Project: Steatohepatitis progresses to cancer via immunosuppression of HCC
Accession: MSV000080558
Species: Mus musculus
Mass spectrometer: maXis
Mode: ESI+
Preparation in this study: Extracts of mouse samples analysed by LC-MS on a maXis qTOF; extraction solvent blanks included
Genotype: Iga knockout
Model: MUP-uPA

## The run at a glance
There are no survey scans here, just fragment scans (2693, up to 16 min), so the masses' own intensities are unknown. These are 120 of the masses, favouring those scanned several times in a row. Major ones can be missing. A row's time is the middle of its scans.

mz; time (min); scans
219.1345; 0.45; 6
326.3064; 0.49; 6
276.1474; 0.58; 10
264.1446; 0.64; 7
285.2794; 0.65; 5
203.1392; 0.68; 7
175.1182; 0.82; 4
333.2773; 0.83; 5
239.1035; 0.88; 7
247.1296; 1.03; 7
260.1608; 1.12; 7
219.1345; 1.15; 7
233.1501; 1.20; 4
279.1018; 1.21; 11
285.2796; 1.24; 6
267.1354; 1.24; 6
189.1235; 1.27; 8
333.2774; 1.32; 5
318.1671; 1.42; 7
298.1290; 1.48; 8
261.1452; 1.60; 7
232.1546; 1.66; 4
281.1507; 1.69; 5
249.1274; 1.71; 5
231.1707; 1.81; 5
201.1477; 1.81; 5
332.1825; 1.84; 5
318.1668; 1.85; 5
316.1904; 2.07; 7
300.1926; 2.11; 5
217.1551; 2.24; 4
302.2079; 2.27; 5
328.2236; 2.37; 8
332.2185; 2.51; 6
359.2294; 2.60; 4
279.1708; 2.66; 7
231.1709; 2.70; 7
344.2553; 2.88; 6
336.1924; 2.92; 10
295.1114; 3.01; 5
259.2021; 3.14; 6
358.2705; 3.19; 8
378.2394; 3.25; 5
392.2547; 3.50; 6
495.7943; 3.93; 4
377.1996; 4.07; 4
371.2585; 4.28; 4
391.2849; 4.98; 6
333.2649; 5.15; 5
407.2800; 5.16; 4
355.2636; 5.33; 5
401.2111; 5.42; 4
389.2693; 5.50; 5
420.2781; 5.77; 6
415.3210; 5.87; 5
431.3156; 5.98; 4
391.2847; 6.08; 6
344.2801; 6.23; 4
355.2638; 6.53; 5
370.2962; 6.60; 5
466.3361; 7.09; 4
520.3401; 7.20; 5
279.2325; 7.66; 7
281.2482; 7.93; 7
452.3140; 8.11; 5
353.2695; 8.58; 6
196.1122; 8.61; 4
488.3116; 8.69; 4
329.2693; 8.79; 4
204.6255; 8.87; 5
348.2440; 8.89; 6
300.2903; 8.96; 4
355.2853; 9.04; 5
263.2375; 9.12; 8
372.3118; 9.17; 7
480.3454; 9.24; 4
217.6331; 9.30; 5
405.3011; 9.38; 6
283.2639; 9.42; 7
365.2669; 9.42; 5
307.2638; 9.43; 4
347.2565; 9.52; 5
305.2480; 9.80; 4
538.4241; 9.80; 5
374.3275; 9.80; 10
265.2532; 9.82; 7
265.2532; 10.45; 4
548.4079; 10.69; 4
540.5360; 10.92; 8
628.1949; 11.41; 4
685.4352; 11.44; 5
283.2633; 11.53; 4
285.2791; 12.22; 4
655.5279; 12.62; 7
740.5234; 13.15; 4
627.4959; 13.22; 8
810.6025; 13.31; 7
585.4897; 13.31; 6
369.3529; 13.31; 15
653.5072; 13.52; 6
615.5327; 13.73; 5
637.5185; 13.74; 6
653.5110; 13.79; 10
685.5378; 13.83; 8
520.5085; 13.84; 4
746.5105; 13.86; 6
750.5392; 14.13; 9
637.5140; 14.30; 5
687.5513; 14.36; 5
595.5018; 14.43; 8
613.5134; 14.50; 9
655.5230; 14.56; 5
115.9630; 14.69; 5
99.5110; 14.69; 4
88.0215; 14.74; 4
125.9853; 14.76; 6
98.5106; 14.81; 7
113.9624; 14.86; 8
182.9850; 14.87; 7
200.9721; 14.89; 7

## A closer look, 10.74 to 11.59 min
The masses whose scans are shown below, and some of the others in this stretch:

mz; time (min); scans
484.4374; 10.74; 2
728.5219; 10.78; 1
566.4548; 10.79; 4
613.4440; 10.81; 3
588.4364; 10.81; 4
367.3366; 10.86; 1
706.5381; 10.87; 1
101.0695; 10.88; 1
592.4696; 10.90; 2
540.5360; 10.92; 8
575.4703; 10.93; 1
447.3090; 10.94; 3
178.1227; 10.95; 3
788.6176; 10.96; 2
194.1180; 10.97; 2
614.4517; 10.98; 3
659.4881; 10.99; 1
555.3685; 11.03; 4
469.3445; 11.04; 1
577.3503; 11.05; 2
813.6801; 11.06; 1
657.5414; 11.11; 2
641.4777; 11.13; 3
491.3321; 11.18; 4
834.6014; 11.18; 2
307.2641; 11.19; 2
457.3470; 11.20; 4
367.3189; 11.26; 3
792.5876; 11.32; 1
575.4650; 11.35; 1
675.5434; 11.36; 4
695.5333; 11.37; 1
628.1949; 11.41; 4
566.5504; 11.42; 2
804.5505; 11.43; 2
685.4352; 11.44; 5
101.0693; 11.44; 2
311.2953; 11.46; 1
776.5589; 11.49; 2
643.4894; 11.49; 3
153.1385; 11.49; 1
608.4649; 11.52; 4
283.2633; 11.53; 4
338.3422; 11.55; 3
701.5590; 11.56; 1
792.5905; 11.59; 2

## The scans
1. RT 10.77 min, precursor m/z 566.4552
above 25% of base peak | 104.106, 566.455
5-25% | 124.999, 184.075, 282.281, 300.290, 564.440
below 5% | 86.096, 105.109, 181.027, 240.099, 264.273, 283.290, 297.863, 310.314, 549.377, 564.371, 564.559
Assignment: Ion formula C30H65NO6P+; adduct and structure open.

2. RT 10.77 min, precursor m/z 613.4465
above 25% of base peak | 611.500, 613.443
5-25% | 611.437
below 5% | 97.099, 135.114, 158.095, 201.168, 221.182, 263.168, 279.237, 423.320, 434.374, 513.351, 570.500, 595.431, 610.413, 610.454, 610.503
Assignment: Ion formula probably C38H61O6+. This scan alone may not settle the call.

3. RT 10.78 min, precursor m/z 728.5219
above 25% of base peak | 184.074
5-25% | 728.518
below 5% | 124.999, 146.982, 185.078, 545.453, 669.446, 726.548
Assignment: Lipid PC 32:3 (C40H74NO8P, [M+H]+); chains and positions are not fixed. (p = 0.96).
Assigned peaks:
  728.518 = C40H75NO8P+ precursor
  184.074 = C5H15NO4P+
  124.999 = C2H6O4P+

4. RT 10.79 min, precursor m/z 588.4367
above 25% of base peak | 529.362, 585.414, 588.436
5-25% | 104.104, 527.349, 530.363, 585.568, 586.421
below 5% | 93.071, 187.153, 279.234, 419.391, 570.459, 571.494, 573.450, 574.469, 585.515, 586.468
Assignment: Probably LPC O-22:0, C30H64NO6P, as [M+Na]+.

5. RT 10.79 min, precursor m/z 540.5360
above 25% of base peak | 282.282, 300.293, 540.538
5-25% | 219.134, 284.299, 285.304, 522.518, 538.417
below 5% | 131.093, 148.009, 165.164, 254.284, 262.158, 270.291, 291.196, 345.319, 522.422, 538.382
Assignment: Fragments with one fitting formula: 165.164 C12H21+.

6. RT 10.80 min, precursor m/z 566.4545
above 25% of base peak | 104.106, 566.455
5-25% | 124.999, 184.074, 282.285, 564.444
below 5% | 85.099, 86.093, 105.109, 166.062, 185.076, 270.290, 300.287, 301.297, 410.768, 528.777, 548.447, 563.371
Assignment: Comes out with scan 4, and together they fit one molecule, C30H64NO6P, as [M+Na]+ there and [M+H]+ here. So this ion is probably C30H65NO6P+.

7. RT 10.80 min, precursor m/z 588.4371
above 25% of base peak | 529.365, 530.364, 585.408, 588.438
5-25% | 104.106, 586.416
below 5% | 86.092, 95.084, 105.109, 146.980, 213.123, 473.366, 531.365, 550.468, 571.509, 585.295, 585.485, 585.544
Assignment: Ion formula probably C30H64NNaO6P+. This scan alone may not settle the call.

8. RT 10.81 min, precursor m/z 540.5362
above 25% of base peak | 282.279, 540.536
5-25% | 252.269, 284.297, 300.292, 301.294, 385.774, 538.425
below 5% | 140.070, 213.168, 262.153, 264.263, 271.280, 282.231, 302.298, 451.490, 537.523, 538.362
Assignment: Ion formula probably C34H70NO3+.

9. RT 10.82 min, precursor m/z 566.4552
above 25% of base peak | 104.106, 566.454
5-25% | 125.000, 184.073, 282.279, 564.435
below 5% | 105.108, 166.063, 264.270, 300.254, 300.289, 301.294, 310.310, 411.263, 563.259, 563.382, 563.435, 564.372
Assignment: Comes out with scan 4, and together they fit one molecule, C30H64NO6P, as [M+Na]+ there and [M+H]+ here. The ion is then C30H65NO6P+.
Assigned peaks:
  566.454 = C30H65NO6P+ precursor
  300.289 = C18H38NO2+
  282.279 = C18H36NO+
  184.073 = C5H15NO4P+
  166.063 = C5H13NO3P+
  125.000 = C2H6O4P+

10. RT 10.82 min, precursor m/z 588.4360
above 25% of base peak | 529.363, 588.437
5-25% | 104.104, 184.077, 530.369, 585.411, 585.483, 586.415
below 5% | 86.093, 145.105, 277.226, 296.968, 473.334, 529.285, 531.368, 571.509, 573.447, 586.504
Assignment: Tentatively the lipid LPC O-22:0 (C30H64NO6P, [M+Na]+). (p = 0.58).
Assigned peaks:
  588.437 = C30H64NNaO6P+ precursor
  529.363 = C27H55NaO6P+ (C3H9N lost)

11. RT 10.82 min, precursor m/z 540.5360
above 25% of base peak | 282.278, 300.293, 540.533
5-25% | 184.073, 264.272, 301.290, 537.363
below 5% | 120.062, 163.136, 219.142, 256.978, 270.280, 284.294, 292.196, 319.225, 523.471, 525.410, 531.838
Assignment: Ion formula probably C34H70NO3+.

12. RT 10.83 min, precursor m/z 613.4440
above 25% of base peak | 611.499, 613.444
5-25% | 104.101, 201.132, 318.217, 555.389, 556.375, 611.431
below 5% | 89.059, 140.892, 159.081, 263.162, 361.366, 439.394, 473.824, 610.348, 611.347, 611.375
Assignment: Fragments with one fitting formula: 89.059 C4H9O2+.

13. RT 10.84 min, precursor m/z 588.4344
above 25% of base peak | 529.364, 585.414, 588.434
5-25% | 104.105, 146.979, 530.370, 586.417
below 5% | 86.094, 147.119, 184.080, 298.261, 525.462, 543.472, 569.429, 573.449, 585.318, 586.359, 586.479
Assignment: Tentatively the lipid LPC O-22:0 (C30H64NO6P, [M+Na]+). This scan alone may not settle the call. (p = 0.69).
Assigned peaks:
  588.434 = C30H64NNaO6P+ precursor
  529.364 = C27H55NaO6P+ (C3H9N lost)

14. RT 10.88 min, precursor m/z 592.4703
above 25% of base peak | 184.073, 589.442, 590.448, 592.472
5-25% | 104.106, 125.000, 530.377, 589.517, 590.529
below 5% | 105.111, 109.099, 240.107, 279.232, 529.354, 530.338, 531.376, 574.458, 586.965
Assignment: Probably LPC O-24:1, C32H66NO6P, as [M+H]+.

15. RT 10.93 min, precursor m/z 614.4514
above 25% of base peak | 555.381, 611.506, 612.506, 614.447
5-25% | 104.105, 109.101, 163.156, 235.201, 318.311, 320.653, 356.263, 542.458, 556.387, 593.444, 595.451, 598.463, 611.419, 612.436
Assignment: Comes out with scan 14, and together they fit one molecule, C32H66NO6P, as [M+H]+ there and [M+Na]+ here. From this scan alone: Fragments with one fitting formula: 109.101 C8H13+.

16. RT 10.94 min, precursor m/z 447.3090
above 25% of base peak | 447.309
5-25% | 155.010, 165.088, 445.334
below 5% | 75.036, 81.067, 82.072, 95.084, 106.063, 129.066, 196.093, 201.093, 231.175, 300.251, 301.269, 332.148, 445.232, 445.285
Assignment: Ion formula probably C27H43O5+. This scan alone may not settle the call.

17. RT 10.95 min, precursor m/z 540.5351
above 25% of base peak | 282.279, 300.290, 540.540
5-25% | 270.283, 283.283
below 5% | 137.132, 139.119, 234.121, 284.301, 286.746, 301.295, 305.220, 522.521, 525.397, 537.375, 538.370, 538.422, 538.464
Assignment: Ranked ion formulas (unconfirmed): C34H70NO3+ 0.83. Top candidate: [M+H]+ of C34H69NO3. Under C34H70NO3+: fragment formulas: 522.521 C34H68NO2+, 300.290 C18H38NO2+, 282.279 C18H36NO+, 137.132 C10H17+. Neutral losses: H2O to 522.521.

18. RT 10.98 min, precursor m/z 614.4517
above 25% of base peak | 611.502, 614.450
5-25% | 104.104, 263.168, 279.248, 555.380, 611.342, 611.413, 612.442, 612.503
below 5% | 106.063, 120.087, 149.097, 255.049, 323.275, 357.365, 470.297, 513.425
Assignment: Elutes with scan 14, and the two masses fit one molecule, C32H66NO6P, as [M+H]+ there and [M+Na]+ here. So this ion is probably C32H66NNaO6P+.

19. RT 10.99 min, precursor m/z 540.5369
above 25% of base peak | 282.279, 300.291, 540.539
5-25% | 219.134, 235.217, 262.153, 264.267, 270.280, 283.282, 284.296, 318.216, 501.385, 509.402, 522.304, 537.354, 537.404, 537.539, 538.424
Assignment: Not annotated.

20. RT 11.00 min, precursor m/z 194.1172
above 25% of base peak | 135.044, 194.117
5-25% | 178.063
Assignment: Ion formula probably C11H16NO2+. This scan alone may not settle the call. (p = 0.89).
Assigned peaks:
  194.117 = C11H16NO2+ precursor
  135.044 = C8H7O2+ (C3H9N lost)

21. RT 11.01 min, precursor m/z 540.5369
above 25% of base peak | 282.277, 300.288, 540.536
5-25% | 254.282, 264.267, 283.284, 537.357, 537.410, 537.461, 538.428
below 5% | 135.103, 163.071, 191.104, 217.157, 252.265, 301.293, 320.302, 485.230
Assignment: Ion formula probably C34H70NO3+.

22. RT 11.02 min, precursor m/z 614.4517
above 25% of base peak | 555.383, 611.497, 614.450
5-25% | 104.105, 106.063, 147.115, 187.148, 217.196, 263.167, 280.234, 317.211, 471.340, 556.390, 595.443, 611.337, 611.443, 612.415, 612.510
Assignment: Comes out with scan 14, and the two masses fit one molecule, C32H66NO6P, as [M+H]+ there and [M+Na]+ here. That would make the ion C32H66NNaO6P+.

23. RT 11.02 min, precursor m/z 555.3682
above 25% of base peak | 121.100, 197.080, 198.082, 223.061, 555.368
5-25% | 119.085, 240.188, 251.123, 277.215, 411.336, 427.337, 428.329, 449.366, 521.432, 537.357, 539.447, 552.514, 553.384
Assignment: Ion formula probably C34H51O6+.

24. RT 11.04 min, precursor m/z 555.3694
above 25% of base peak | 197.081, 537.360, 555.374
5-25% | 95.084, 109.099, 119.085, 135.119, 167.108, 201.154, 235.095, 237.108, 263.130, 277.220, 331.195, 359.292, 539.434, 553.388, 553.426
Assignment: Fragments with one fitting formula: 119.085 C9H11+.

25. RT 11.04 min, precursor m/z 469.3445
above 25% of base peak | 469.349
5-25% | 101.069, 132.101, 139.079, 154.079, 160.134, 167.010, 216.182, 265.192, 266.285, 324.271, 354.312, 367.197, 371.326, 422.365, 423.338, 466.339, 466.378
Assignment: Neutral losses: CH2O2 to 423.338.

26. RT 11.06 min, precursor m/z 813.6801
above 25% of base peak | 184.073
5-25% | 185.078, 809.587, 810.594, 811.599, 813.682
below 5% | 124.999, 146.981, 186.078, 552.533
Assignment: C47H94N2O6P+; most likely C47H93N2O6P as [M+H]+. No structure assigned. (p = 0.94).
Assigned peaks:
  813.682 = C47H94N2O6P+ precursor
  184.073 = C5H15NO4P+

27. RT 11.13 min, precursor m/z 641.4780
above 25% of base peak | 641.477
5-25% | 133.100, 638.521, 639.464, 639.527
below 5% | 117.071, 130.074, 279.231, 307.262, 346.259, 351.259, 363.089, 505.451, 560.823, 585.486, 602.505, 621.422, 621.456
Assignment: Ion formula probably C40H65O6+.

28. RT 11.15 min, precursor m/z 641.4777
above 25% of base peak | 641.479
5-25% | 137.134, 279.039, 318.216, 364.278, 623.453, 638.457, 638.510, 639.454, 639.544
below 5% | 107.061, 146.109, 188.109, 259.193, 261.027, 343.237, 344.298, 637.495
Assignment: Ion formula probably C40H65O6+. This scan alone may not settle the call.

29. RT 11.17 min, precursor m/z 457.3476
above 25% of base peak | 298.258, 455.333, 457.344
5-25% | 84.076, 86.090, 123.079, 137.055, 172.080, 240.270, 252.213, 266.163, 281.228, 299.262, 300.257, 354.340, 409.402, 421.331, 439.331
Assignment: Ion formula probably C25H49N2O3S+. This scan alone may not settle the call.

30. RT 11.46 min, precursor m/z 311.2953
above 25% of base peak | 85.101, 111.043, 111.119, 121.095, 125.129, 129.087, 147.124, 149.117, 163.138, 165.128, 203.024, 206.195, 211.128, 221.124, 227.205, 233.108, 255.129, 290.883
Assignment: Ion formula probably C20H39O2+. Some main peaks are unassigned, so the spectrum may be mixed.

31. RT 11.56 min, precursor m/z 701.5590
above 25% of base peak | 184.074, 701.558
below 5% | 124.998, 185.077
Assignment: C39H78N2O6P+; most likely C39H77N2O6P as [M+H]+. No structure assigned. (p = 1.00).
Assigned peaks:
  701.558 = C39H78N2O6P+ precursor
  184.074 = C5H15NO4P+
  124.998 = C4HN2O3+

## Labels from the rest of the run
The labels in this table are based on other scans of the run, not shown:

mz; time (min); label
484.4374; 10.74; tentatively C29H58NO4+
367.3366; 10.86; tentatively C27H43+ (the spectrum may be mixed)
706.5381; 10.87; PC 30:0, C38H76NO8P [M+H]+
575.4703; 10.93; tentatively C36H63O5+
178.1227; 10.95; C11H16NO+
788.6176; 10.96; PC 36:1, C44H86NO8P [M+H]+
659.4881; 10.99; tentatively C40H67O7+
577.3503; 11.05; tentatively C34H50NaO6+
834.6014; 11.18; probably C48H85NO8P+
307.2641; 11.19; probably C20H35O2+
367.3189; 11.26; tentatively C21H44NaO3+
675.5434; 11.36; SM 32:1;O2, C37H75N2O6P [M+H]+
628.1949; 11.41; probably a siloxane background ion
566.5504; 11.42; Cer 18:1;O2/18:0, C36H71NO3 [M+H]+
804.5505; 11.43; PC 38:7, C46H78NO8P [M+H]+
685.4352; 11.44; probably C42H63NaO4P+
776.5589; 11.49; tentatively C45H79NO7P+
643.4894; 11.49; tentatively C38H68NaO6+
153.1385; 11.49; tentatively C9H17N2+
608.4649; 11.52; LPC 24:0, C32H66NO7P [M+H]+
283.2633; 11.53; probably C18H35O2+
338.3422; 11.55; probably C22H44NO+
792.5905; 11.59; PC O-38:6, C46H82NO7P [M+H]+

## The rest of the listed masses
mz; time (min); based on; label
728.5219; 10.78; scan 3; PC 32:3, C40H74NO8P [M+H]+
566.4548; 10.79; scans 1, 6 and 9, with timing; probably [M+H]+ of the molecule that gives 588.4364 (likely LPC O-22:0)
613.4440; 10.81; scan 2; tentatively C38H61O6+
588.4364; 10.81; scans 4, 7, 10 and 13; likely LPC O-22:0, C30H64NO6P [M+Na]+
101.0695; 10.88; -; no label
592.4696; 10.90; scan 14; likely LPC O-24:1, C32H66NO6P [M+H]+
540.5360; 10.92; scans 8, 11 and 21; tentatively C34H70NO3+
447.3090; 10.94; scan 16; tentatively C27H43O5+
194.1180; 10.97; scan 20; tentatively C11H16NO2+
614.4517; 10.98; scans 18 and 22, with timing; probably [M+Na]+ of the molecule that gives 592.4696 (likely LPC O-24:1)
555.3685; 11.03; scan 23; tentatively C34H51O6+
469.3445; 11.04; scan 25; no label
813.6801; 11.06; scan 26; probably C47H93N2O6P [M+H]+
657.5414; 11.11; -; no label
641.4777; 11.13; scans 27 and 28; tentatively C40H65O6+
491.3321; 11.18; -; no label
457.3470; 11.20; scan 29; tentatively C25H49N2O3S+
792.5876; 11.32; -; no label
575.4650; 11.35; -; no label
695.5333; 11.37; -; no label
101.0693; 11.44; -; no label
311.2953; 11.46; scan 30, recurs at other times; tentatively C20H39O2+ (the spectrum may be mixed) (perhaps background, or a peak's tail)
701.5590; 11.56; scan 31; probably C39H77N2O6P [M+H]+

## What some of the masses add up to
- At 10.81 min, 2 masses probably come from one molecule, likely LPC O-22:0 (C30H64NO6P): 588.4364 [M+Na]+ and 566.4548 [M+H]+.
- At 10.90 min, 2 masses probably come from one molecule, likely LPC O-24:1 (C32H66NO6P): 592.4696 [M+H]+ and 614.4517 [M+Na]+.